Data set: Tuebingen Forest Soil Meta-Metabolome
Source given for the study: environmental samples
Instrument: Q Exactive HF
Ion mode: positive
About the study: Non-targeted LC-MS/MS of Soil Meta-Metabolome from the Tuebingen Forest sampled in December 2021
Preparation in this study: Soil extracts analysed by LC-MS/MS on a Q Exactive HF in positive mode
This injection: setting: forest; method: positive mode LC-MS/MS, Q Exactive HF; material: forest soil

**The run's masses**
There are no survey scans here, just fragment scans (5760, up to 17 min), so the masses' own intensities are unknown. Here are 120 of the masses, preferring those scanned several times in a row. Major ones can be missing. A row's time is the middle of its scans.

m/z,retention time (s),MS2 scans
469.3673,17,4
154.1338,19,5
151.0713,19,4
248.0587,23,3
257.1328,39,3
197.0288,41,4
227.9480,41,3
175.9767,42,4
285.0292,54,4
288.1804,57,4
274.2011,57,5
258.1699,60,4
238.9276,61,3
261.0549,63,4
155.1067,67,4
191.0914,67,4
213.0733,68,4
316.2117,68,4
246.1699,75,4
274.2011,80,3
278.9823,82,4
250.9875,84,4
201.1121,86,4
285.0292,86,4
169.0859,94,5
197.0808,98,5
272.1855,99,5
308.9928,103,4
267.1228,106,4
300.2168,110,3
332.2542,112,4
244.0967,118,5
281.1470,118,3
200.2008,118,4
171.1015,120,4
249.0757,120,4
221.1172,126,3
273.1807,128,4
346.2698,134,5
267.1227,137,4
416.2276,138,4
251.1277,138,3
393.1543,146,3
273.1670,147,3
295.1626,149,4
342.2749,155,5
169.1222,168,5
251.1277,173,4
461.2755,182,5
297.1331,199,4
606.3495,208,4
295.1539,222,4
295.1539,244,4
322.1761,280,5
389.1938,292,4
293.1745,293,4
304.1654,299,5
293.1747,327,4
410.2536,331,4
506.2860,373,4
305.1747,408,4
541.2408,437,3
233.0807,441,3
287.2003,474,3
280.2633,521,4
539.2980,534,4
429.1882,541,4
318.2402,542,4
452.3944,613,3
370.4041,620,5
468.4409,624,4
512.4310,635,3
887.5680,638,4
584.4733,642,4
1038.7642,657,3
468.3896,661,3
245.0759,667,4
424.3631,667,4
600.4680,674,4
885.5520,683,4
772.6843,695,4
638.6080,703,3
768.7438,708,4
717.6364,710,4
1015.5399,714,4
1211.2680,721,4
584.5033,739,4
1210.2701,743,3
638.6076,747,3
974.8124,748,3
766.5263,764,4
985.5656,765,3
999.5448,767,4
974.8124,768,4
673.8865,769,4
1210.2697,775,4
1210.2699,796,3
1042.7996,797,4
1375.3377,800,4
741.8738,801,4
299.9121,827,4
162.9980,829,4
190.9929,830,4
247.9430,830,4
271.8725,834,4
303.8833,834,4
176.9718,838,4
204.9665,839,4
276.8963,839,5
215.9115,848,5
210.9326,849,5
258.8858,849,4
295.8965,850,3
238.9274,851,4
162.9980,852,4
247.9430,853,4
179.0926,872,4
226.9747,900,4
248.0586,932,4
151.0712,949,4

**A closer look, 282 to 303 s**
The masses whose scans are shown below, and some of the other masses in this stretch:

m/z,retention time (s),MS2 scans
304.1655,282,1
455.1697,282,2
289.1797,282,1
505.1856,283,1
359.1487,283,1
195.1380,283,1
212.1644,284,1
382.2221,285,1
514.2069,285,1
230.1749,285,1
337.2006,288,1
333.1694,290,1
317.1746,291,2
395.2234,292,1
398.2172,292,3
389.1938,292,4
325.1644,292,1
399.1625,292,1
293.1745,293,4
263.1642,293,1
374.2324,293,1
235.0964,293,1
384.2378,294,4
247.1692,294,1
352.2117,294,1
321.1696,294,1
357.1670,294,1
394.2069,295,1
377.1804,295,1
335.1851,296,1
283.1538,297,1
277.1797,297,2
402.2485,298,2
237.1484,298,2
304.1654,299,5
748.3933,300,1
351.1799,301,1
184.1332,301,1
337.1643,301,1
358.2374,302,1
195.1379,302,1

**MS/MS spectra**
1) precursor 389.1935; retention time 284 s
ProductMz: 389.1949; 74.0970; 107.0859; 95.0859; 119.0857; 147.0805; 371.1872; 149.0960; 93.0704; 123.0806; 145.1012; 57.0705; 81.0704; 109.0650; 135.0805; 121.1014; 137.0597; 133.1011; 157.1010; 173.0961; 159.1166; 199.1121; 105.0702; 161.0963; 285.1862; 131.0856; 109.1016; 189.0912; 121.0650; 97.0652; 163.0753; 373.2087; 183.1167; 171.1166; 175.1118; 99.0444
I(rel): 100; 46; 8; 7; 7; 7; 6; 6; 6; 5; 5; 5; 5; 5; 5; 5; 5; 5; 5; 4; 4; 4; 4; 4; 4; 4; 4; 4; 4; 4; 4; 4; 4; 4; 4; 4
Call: C20H30NaO6+; most likely C20H30O6 as [M+Na]+. No structure assigned.
Assigned peaks: 389.1949: precursor; 285.1862: C19H25O2+; 199.1121: C14H15O+; 189.0912: C12H13O2+; 183.1167: C14H15+; 175.1118: C12H15O+; 173.0961: C12H13O+; 171.1166: C13H15+; 163.0753: C10H11O2+; 161.0963: C11H13O+; 157.1010: C12H13+; 137.0597: C8H9O2+; 121.0650: C8H9O+; 119.0857: C9H11+; 109.1016: C8H13+; 109.0650: C7H9O+; 107.0859: C8H11+; 105.0702: C8H9+; 99.0444: C5H7O2+; 97.0652: C6H9O+; 95.0859: C7H11+; 93.0704: C7H9+; 81.0704: C6H9+; 57.0705: C4H9+

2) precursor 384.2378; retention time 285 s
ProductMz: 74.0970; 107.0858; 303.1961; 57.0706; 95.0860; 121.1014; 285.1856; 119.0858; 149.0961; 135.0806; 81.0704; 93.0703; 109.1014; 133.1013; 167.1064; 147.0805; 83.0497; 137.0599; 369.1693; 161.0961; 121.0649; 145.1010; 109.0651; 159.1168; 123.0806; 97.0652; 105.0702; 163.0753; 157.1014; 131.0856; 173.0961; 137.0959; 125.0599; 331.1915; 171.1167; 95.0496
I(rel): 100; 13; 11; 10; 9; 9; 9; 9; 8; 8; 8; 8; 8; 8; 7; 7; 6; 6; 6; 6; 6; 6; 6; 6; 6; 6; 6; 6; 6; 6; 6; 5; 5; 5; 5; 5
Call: Composition C20H34NO6+; not identified further.
Assigned peaks: 331.1915: C20H27O4+ (2 H2O + NH3 lost); 303.1961: C19H27O3+; 285.1856: C19H25O2+; 173.0961: C12H13O+; 171.1167: C13H15+; 167.1064: C10H15O2+; 163.0753: C10H11O2+; 161.0961: C11H13O+; 157.1014: C12H13+; 137.0959: C9H13O+; 137.0599: C8H9O2+; 125.0599: C7H9O2+; 121.0649: C8H9O+; 119.0858: C9H11+; 109.1014: C8H13+; 109.0651: C7H9O+; 107.0858: C8H11+; 105.0702: C8H9+; 97.0652: C6H9O+; 95.0860: C7H11+; 95.0496: C6H7O+; 93.0703: C7H9+; 83.0497: C5H7O+; 81.0704: C6H9+; 57.0706: C4H9+

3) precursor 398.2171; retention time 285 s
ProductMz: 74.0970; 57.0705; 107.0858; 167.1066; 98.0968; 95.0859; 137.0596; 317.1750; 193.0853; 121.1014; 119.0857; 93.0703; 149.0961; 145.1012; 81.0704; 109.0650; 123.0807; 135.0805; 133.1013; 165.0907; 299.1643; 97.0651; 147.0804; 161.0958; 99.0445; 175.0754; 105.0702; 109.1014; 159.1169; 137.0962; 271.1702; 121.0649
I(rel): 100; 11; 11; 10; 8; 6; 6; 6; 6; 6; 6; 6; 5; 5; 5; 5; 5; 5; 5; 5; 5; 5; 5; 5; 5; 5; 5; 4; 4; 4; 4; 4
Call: Composition C20H32NO7+; not identified further.
Assigned peaks: 317.1750: C19H25O4+; 299.1643: C19H23O3+; 271.1702: C18H23O2+; 175.0754: C11H11O2+; 167.1066: C10H15O2+; 165.0907: C10H13O2+; 161.0958: C11H13O+; 137.0962: C9H13O+; 137.0596: C8H9O2+; 121.0649: C8H9O+; 119.0857: C9H11+; 109.1014: C8H13+; 109.0650: C7H9O+; 107.0858: C8H11+; 105.0702: C8H9+; 99.0445: C5H7O2+; 97.0651: C6H9O+; 95.0859: C7H11+; 93.0703: C7H9+; 81.0704: C6H9+; 57.0705: C4H9+

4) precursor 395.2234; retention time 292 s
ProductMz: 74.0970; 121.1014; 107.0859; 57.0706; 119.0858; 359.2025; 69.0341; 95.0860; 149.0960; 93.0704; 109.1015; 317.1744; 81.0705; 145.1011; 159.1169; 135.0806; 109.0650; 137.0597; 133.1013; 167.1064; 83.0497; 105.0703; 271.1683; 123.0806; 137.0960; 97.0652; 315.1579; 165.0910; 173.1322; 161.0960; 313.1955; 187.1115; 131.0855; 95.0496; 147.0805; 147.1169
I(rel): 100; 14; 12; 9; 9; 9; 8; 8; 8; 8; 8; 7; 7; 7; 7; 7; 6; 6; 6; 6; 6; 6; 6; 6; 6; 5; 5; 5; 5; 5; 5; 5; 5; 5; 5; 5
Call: Best ion formula, uncertain: C14H31N6O7+. This ion alone may not settle the call.
Assigned peaks: 167.1064: C10H15O2+; 165.0910: C10H13O2+; 137.0960: C9H13O+; 137.0597: C8H9O2+; 119.0858: C9H11+; 109.1015: C8H13+; 109.0650: C7H9O+; 107.0859: C8H11+; 105.0703: C8H9+; 97.0652: C6H9O+; 95.0860: C7H11+; 95.0496: C6H7O+; 93.0704: C7H9+; 83.0497: C5H7O+; 81.0705: C6H9+; 74.0970: C4H12N+; 69.0341: C4H5O+; 57.0706: C4H9+

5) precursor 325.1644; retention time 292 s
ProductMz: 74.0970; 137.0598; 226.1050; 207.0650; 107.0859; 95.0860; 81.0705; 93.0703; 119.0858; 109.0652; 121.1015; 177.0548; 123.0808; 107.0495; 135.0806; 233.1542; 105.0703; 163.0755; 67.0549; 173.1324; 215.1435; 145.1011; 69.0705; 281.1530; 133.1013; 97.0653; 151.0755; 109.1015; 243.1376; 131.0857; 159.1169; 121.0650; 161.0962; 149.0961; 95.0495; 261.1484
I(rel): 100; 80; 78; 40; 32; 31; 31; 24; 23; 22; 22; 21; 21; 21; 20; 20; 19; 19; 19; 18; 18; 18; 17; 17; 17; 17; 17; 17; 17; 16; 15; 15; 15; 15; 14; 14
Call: Best ion formula, uncertain: C17H25O6+.
Assigned peaks: 261.1484: C16H21O3+ (CH2O2 + H2O lost); 243.1376: C16H19O2+; 233.1542: C15H21O2+ (C2H4O4 lost); 215.1435: C15H19O+ (C2H6O5 lost); 207.0650: C11H11O4+ (C6H14O2 lost); 177.0548: C10H9O3+ (C7H16O3 lost); 173.1324: C13H17+ (C4H8O6 lost); 163.0755: C10H11O2+ (C7H14O4 lost); 161.0962: C11H13O+ (C6H12O5 lost); 151.0755: C9H11O2+ (C8H14O4 lost); 137.0598: C8H9O2+ (C9H16O4 lost); 121.0650: C8H9O+; 119.0858: C9H11+; 109.1015: C8H13+; 109.0652: C7H9O+; 107.0859: C8H11+; 107.0495: C7H7O+; 105.0703: C8H9+; 97.0653: C6H9O+; 95.0860: C7H11+; 95.0495: C6H7O+; 93.0703: C7H9+; 81.0705: C6H9+; 69.0705: C5H9+; 67.0549: C5H7+

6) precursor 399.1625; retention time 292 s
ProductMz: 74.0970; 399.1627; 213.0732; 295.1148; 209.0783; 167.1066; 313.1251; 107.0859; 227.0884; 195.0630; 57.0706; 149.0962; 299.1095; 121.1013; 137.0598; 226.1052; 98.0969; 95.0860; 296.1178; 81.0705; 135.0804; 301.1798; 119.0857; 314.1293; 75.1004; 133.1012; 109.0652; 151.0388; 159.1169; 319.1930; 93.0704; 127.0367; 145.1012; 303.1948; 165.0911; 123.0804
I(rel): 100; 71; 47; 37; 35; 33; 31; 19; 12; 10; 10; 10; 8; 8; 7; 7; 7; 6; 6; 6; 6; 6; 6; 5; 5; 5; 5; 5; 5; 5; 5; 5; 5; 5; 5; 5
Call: Best ion formula, uncertain: C17H28NaO9+. This ion alone may not settle the call.

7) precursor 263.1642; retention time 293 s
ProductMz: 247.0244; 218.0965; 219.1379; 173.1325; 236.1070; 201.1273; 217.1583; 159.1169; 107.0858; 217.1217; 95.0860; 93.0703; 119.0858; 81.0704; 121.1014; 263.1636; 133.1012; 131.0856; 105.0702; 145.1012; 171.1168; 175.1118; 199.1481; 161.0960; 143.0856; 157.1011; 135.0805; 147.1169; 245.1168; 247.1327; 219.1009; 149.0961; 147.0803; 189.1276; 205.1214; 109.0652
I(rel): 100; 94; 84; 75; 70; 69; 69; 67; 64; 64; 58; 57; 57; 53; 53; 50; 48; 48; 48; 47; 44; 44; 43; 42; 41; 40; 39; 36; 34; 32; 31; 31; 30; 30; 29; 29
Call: C16H23O3+; most likely C16H22O3 as [M+H]+. No structure assigned.
Assigned peaks: 263.1636: precursor; 247.1327: C15H19O3+ (CH4 lost); 219.1379: C14H19O2+ (C2H4O lost); 217.1583: C15H21O+ (CH2O2 lost); 201.1273: C14H17O+ (C2H6O2 lost); 199.1481: C15H19+ (CH2O2 + H2O lost); 189.1276: C13H17O+ (C3H6O2 lost); 175.1118: C12H15O+ (C4H8O2 lost); 173.1325: C13H17+ (C3H6O3 lost); 171.1168: C13H15+ (C3H8O3 lost); 161.0960: C11H13O+ (C5H10O2 lost); 157.1011: C12H13+ (C4H10O3 lost); 147.1169: C11H15+ (C5H8O3 lost); 143.0856: C11H11+ (C5H12O3 lost); 119.0858: C9H11+ (C7H12O3 lost); 109.0652: C7H9O+ (C9H14O2 lost); 107.0858: C8H11+ (C8H12O3 lost); 105.0702: C8H9+ (C8H14O3 lost); 95.0860: C7H11+ (C9H12O3 lost); 93.0703: C7H9+ (C9H14O3 lost); 81.0704: C6H9+ (C10H14O3 lost)

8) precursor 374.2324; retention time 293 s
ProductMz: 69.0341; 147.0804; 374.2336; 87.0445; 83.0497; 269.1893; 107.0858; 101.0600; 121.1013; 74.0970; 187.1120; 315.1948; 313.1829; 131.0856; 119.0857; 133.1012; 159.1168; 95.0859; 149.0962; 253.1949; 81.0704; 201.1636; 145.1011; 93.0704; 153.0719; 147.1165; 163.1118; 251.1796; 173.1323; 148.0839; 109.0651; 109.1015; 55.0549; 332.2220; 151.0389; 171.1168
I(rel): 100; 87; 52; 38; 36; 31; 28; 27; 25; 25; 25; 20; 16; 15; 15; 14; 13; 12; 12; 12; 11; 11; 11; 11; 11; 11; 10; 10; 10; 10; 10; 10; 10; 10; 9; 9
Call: C22H32NO4+; most likely C22H31NO4 as [M+H]+. No structure assigned.
Assigned peaks: 374.2336: precursor; 332.2220: C20H30NO3+ (C2H2O lost); 253.1949: C19H25+ (C3H7NO4 lost); 251.1796: C19H23+ (C3H9NO4 lost); 201.1636: C15H21+ (C7H11NO4 lost); 187.1120: C13H15O+ (C9H17NO3 lost); 173.1323: C13H17+; 171.1168: C13H15+; 163.1118: C11H15O+; 151.0389: C8H7O3+; 147.1165: C11H15+; 119.0857: C9H11+; 109.1015: C8H13+; 109.0651: C7H9O+; 107.0858: C8H11+; 101.0600: C5H9O2+; 95.0859: C7H11+; 93.0704: C7H9+; 87.0445: C4H7O2+; 83.0497: C5H7O+; 81.0704: C6H9+; 74.0970: C4H12N+; 69.0341: C4H5O+; 55.0549: C4H7+

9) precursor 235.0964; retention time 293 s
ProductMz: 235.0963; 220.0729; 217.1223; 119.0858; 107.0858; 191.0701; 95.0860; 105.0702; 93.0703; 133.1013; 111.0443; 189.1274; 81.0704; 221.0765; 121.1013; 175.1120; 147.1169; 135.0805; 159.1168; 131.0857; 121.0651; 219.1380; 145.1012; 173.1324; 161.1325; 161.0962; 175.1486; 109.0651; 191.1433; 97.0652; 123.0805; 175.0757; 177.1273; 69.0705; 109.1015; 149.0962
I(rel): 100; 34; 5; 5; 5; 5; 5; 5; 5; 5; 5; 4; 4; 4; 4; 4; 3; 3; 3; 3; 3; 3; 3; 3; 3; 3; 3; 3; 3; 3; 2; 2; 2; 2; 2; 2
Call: C13H15O4+; most likely C13H14O4 as [M+H]+. No structure assigned.
Assigned peaks: 235.0963: precursor; 220.0729: C12H12O4+•; 191.0701: C11H11O3+ (C2H4O lost); 175.0757: C11H11O2+ (C2H4O2 lost); 161.0962: C11H13O+ (C2H2O3 lost); 147.1169: C11H15+ (C2O4 lost); 121.0651: C8H9O+ (C5H6O3 lost); 119.0858: C9H11+ (C4H4O4 lost); 111.0443: C6H7O2+ (C7H8O2 lost); 109.0651: C7H9O+ (C6H6O3 lost); 107.0858: C8H11+ (C5H4O4 lost); 105.0702: C8H9+ (C5H6O4 lost); 97.0652: C6H9O+ (C7H6O3 lost); 95.0860: C7H11+ (C6H4O4 lost); 93.0703: C7H9+ (C6H6O4 lost); 81.0704: C6H9+ (C7H6O4 lost); 69.0705: C5H9+ (C8H6O4 lost)

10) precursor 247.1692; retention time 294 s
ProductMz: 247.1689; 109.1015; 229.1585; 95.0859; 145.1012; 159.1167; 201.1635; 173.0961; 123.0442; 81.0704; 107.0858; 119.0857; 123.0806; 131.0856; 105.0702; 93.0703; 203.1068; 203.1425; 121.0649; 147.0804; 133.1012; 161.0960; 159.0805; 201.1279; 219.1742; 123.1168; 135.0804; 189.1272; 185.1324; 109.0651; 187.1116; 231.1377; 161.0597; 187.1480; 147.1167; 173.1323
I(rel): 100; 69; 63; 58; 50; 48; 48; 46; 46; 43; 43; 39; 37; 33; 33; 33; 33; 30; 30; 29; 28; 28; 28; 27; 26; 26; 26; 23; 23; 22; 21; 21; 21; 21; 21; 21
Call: Composition C16H23O2+; not identified further.
Assigned peaks: 247.1689: precursor; 231.1377: C15H19O2+ (CH4 lost); 229.1585: C16H21O+ (H2O lost); 219.1742: C15H23O+ (CO lost); 203.1068: C13H15O2+ (C3H8 lost); 201.1635: C15H21+ (CH2O2 lost); 201.1279: C14H17O+ (C2H6O lost); 189.1272: C13H17O+ (C3H6O lost); 187.1480: C14H19+ (C2H4O2 lost); 187.1116: C13H15O+ (C3H8O lost); 185.1324: C14H17+ (C2H6O2 lost); 173.1323: C13H17+ (C3H6O2 lost); 173.0961: C12H13O+ (C4H10O lost); 161.0960: C11H13O+ (C5H10O lost); 161.0597: C10H9O2+ (C6H14 lost); 159.0805: C11H11O+ (C5H12O lost); 147.1167: C11H15+ (C5H8O2 lost); 123.1168: C9H15+ (C7H8O2 lost); 123.0442: C7H7O2+ (C9H16 lost); 121.0649: C8H9O+ (C8H14O lost); 119.0857: C9H11+ (C7H12O2 lost); 109.1015: C8H13+ (C8H10O2 lost); 109.0651: C7H9O+ (C9H14O lost); 107.0858: C8H11+ (C8H12O2 lost); 105.0702: C8H9+ (C8H14O2 lost); 95.0859: C7H11+ (C9H12O2 lost); 93.0703: C7H9+ (C9H14O2 lost); 81.0704: C6H9+ (C10H14O2 lost)

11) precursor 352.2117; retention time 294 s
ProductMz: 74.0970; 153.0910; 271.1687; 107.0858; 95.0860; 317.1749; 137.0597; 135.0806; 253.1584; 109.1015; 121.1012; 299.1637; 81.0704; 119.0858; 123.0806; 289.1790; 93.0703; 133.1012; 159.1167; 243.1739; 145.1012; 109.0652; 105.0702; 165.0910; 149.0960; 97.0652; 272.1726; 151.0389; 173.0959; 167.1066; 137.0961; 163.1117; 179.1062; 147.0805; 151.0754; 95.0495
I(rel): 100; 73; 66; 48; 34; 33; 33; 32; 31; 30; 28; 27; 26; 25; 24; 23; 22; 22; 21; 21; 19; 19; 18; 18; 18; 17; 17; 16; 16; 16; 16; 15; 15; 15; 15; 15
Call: Composition C19H30NO5+; not identified further.
Assigned peaks: 317.1749: C19H25O4+ (H2O + NH3 lost); 253.1584: C18H21O+; 179.1062: C11H15O2+ (C8H15NO3 lost); 173.0959: C12H13O+ (C7H17NO4 lost); 167.1066: C10H15O2+ (C9H15NO3 lost); 165.0910: C10H13O2+ (C9H17NO3 lost); 163.1117: C11H15O+ (C8H15NO4 lost); 153.0910: C9H13O2+ (C10H17NO3 lost); 151.0754: C9H11O2+; 151.0389: C8H7O3+; 137.0961: C9H13O+; 137.0597: C8H9O2+; 119.0858: C9H11+; 109.1015: C8H13+; 109.0652: C7H9O+; 107.0858: C8H11+; 105.0702: C8H9+; 97.0652: C6H9O+; 95.0860: C7H11+; 95.0495: C6H7O+; 93.0703: C7H9+; 81.0704: C6H9+

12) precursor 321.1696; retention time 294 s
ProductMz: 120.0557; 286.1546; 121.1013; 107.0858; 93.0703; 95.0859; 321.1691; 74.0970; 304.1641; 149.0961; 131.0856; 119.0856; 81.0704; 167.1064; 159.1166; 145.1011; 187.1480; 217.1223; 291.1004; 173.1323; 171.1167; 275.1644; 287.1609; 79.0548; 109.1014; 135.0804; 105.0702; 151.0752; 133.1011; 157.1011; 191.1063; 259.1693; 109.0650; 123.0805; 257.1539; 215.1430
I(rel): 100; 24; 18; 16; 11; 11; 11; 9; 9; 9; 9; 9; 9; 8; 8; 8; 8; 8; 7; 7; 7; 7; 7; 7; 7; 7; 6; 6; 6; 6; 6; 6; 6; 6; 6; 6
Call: Best ion formula, uncertain: C18H25O5+.

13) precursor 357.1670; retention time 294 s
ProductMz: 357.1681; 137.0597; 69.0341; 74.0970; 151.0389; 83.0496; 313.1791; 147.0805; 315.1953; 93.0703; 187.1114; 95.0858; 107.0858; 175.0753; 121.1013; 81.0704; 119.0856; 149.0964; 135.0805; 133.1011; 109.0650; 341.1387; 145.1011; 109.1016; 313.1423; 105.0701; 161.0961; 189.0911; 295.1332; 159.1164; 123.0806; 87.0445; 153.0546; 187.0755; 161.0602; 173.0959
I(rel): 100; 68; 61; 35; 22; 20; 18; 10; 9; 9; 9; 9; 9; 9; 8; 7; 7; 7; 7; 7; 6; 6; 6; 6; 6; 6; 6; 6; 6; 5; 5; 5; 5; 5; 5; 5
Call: Best ion formula, uncertain: C19H26NaO5+.
Assigned peaks: 357.1681: precursor; 313.1791: C18H26NaO3+ (CO2 lost); 313.1423: C17H22NaO4+ (C2H4O lost); 189.0911: C12H13O2+ (C7H13NaO3 lost); 187.1114: C13H15O+ (C6H11NaO4 lost); 187.0755: C12H11O2+ (C7H15NaO3 lost); 175.0753: C11H11O2+ (C8H15NaO3 lost); 173.0959: C12H13O+ (C7H13NaO4 lost); 161.0961: C11H13O+ (C8H13NaO4 lost); 161.0602: C10H9O2+ (C9H17NaO3 lost); 153.0546: C8H9O3+; 151.0389: C8H7O3+; 137.0597: C8H9O2+; 119.0856: C9H11+; 109.1016: C8H13+; 109.0650: C7H9O+; 107.0858: C8H11+; 105.0701: C8H9+; 95.0858: C7H11+; 93.0703: C7H9+; 87.0445: C4H7O2+; 83.0496: C5H7O+; 81.0704: C6H9+; 69.0341: C4H5O+

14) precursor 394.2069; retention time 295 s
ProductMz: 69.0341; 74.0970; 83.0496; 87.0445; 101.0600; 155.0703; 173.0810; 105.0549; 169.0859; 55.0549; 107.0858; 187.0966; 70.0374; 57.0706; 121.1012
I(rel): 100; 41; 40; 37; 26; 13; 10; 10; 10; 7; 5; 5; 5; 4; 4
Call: Composition C17H32NO9+; not identified further. Class: Carboxylic acids and derivatives.
Assigned peaks: 187.0966: C9H15O4+; 173.0810: C8H13O4+; 169.0859: C9H13O3+; 155.0703: C8H11O3+; 107.0858: C8H11+; 105.0549: C4H9O3+; 101.0600: C5H9O2+; 87.0445: C4H7O2+; 83.0496: C5H7O+; 69.0341: C4H5O+; 57.0706: C4H9+; 55.0549: C4H7+

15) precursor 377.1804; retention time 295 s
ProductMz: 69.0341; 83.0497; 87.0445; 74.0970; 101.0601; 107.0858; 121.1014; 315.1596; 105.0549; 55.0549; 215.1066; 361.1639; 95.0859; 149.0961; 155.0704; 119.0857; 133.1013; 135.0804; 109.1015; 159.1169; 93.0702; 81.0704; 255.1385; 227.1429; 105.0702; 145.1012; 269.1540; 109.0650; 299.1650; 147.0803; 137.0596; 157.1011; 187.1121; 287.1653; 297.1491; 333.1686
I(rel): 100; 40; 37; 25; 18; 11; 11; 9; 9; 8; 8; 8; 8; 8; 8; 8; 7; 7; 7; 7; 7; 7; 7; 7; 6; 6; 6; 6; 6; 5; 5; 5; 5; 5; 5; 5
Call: Best ion formula, uncertain: C17H29O9+.
Assigned peaks: 227.1429: C16H19O+; 215.1066: C14H15O2+; 187.1121: C13H15O+; 157.1011: C12H13+; 155.0704: C8H11O3+; 137.0596: C8H9O2+; 119.0857: C9H11+; 109.1015: C8H13+; 109.0650: C7H9O+; 107.0858: C8H11+; 105.0702: C8H9+; 105.0549: C4H9O3+; 101.0601: C5H9O2+; 95.0859: C7H11+; 93.0702: C7H9+; 87.0445: C4H7O2+; 83.0497: C5H7O+; 81.0704: C6H9+; 69.0341: C4H5O+; 55.0549: C4H7+

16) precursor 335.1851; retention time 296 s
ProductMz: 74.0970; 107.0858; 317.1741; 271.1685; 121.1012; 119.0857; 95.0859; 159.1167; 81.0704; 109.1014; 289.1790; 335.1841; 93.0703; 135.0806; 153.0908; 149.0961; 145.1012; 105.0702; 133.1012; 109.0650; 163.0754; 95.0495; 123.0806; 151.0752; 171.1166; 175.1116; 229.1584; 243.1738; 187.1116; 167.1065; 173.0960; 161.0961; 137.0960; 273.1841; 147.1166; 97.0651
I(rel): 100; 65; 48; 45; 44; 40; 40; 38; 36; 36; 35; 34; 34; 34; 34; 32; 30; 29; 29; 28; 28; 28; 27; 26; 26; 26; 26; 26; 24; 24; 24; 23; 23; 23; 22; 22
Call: Composition C19H27O5+; not identified further.
Assigned peaks: 335.1841: precursor; 229.1584: C16H21O+ (C3H6O4 lost); 187.1116: C13H15O+ (C6H12O4 lost); 175.1116: C12H15O+ (C7H12O4 lost); 173.0960: C12H13O+ (C7H14O4 lost); 171.1166: C13H15+ (C6H12O5 lost); 167.1065: C10H15O2+ (C9H12O3 lost); 163.0754: C10H11O2+ (C9H16O3 lost); 161.0961: C11H13O+ (C8H14O4 lost); 153.0908: C9H13O2+ (C10H14O3 lost); 151.0752: C9H11O2+ (C10H16O3 lost); 147.1166: C11H15+ (C8H12O5 lost); 137.0960: C9H13O+ (C10H14O4 lost); 119.0857: C9H11+; 109.1014: C8H13+; 109.0650: C7H9O+; 107.0858: C8H11+; 105.0702: C8H9+; 97.0651: C6H9O+; 95.0859: C7H11+; 95.0495: C6H7O+; 93.0703: C7H9+; 81.0704: C6H9+

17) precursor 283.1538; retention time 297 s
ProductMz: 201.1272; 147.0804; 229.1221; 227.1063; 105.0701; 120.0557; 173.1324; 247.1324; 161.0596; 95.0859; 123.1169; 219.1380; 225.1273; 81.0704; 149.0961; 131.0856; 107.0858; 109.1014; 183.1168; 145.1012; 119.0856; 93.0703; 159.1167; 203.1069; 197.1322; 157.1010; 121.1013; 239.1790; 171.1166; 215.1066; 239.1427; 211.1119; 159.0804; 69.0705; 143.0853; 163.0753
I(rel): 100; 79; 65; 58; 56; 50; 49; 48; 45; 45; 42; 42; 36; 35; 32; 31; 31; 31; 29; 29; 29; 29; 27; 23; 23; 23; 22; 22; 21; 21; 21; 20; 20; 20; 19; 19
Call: C15H23O5+; most likely C15H22O5 as [M+H]+. No structure assigned.
Assigned peaks: 229.1221: C15H17O2+ (3 H2O lost); 219.1380: C14H19O2+ (CH2O2 + H2O lost); 215.1066: C14H15O2+; 211.1119: C15H15O+; 203.1069: C13H15O2+; 201.1272: C14H17O+; 183.1168: C14H15+; 173.1324: C13H17+ (C2H6O5 lost); 171.1166: C13H15+; 163.0753: C10H11O2+ (C5H12O3 lost); 157.1010: C12H13+; 143.0853: C11H11+; 123.1169: C9H15+ (C6H8O5 lost); 119.0856: C9H11+ (C6H12O5 lost); 109.1014: C8H13+ (C7H10O5 lost); 107.0858: C8H11+ (C7H12O5 lost); 105.0701: C8H9+ (C7H14O5 lost); 95.0859: C7H11+ (C8H12O5 lost); 93.0703: C7H9+ (C8H14O5 lost); 81.0704: C6H9+; 69.0705: C5H9+

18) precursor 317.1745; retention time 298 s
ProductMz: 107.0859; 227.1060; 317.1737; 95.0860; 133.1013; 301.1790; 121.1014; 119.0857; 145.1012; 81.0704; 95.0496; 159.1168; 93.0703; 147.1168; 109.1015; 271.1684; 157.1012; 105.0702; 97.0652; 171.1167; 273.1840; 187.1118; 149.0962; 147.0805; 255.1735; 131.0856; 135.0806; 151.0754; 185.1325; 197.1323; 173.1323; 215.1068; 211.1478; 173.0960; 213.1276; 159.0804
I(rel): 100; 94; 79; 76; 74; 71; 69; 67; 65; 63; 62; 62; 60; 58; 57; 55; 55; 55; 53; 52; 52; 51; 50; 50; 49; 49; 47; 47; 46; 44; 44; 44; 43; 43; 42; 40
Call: Composition C19H25O4+; not identified further.
Assigned peaks: 317.1737: precursor; 215.1068: C14H15O2+ (C5H10O2 lost); 213.1276: C15H17O+ (C4H8O3 lost); 211.1478: C16H19+ (C3H6O4 lost); 197.1323: C15H17+ (C4H8O4 lost); 187.1118: C13H15O+ (C6H10O3 lost); 185.1325: C14H17+ (C5H8O4 lost); 173.1323: C13H17+ (C6H8O4 lost); 173.0960: C12H13O+ (C7H12O3 lost); 171.1167: C13H15+ (C6H10O4 lost); 159.0804: C11H11O+ (C8H14O3 lost); 157.1012: C12H13+ (C7H12O4 lost); 151.0754: C9H11O2+ (C10H14O2 lost); 147.1168: C11H15+ (C8H10O4 lost); 119.0857: C9H11+ (C10H14O4 lost); 109.1015: C8H13+; 107.0859: C8H11+; 105.0702: C8H9+; 97.0652: C6H9O+; 95.0860: C7H11+; 95.0496: C6H7O+; 93.0703: C7H9+; 81.0704: C6H9+

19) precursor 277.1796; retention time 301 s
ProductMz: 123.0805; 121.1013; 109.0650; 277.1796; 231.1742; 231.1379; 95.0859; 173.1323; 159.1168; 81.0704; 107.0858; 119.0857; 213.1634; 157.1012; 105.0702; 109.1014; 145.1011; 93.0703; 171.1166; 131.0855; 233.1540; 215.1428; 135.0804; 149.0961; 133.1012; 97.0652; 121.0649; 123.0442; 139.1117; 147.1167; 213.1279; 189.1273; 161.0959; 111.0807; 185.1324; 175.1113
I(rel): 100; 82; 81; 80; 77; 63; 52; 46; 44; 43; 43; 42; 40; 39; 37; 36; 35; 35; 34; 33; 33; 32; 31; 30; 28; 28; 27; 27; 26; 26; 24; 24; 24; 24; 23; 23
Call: Composition C17H25O3+; not identified further.
Assigned peaks: 277.1796: precursor; 233.1540: C15H21O2+ (C2H4O lost); 231.1742: C16H23O+ (CH2O2 lost); 231.1379: C15H19O2+ (C2H6O lost); 215.1428: C15H19O+ (C2H6O2 lost); 213.1634: C16H21+ (CH2O2 + H2O lost); 213.1279: C15H17O+; 189.1273: C13H17O+ (C4H8O2 lost); 185.1324: C14H17+ (C3H8O3 lost); 175.1113: C12H15O+ (C5H10O2 lost); 173.1323: C13H17+ (C4H8O3 lost); 171.1166: C13H15+ (C4H10O3 lost); 161.0959: C11H13O+ (C6H12O2 lost); 157.1012: C12H13+ (C5H12O3 lost); 147.1167: C11H15+ (C6H10O3 lost); 139.1117: C9H15O+ (C8H10O2 lost); 123.0442: C7H7O2+ (C10H18O lost); 121.0649: C8H9O+ (C9H16O2 lost); 119.0857: C9H11+ (C8H14O3 lost); 111.0807: C7H11O+ (C10H14O2 lost); 109.1014: C8H13+ (C9H12O3 lost); 109.0650: C7H9O+ (C10H16O2 lost); 107.0858: C8H11+ (C9H14O3 lost); 105.0702: C8H9+ (C9H16O3 lost); 97.0652: C6H9O+ (C11H16O2 lost); 95.0859: C7H11+ (C10H14O3 lost); 93.0703: C7H9+ (C10H16O3 lost); 81.0704: C6H9+ (C11H16O3 lost)

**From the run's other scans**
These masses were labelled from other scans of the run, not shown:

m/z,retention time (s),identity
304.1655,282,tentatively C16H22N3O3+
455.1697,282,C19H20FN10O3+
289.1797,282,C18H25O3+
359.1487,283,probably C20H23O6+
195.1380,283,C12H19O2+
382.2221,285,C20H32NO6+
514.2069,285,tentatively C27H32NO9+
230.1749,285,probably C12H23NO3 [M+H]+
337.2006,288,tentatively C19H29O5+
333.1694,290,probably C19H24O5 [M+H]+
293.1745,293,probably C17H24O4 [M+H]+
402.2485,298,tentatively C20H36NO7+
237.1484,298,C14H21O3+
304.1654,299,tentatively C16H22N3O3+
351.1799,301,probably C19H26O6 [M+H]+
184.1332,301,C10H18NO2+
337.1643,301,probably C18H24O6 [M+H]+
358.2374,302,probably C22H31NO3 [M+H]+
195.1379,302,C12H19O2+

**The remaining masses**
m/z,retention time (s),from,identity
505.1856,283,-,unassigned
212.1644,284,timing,probably [M+H-H2O]+ of the molecule that gives 230.1749 (C12H23NO3)
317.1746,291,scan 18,C19H25O4+
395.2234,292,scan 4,tentatively C14H31N6O7+
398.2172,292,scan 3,C20H32NO7+
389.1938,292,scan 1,probably C20H30O6 [M+Na]+
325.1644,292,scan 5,tentatively C17H25O6+
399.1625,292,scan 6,tentatively C17H28NaO9+
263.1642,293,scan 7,probably C16H22O3 [M+H]+
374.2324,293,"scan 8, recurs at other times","probably C22H31NO4 [M+H]+ (perhaps background, or a peak's tail)"
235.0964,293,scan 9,probably C13H14O4 [M+H]+
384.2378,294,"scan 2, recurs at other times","C20H34NO6+ (perhaps background, or a peak's tail)"
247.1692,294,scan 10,C16H23O2+
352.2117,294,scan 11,C19H30NO5+
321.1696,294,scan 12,tentatively C18H25O5+
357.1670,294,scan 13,tentatively C19H26NaO5+
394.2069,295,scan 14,C17H32NO9+
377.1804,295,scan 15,tentatively C17H29O9+
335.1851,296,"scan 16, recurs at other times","C19H27O5+ (perhaps background, or a peak's tail)"
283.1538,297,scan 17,probably C15H22O5 [M+H]+
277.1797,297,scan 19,C17H25O3+
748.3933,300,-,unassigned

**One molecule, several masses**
- At 285 s, 2 masses probably come from one molecule, C12H23NO3: 230.1749 [M+H]+ and 212.1644 [M+H-H2O]+.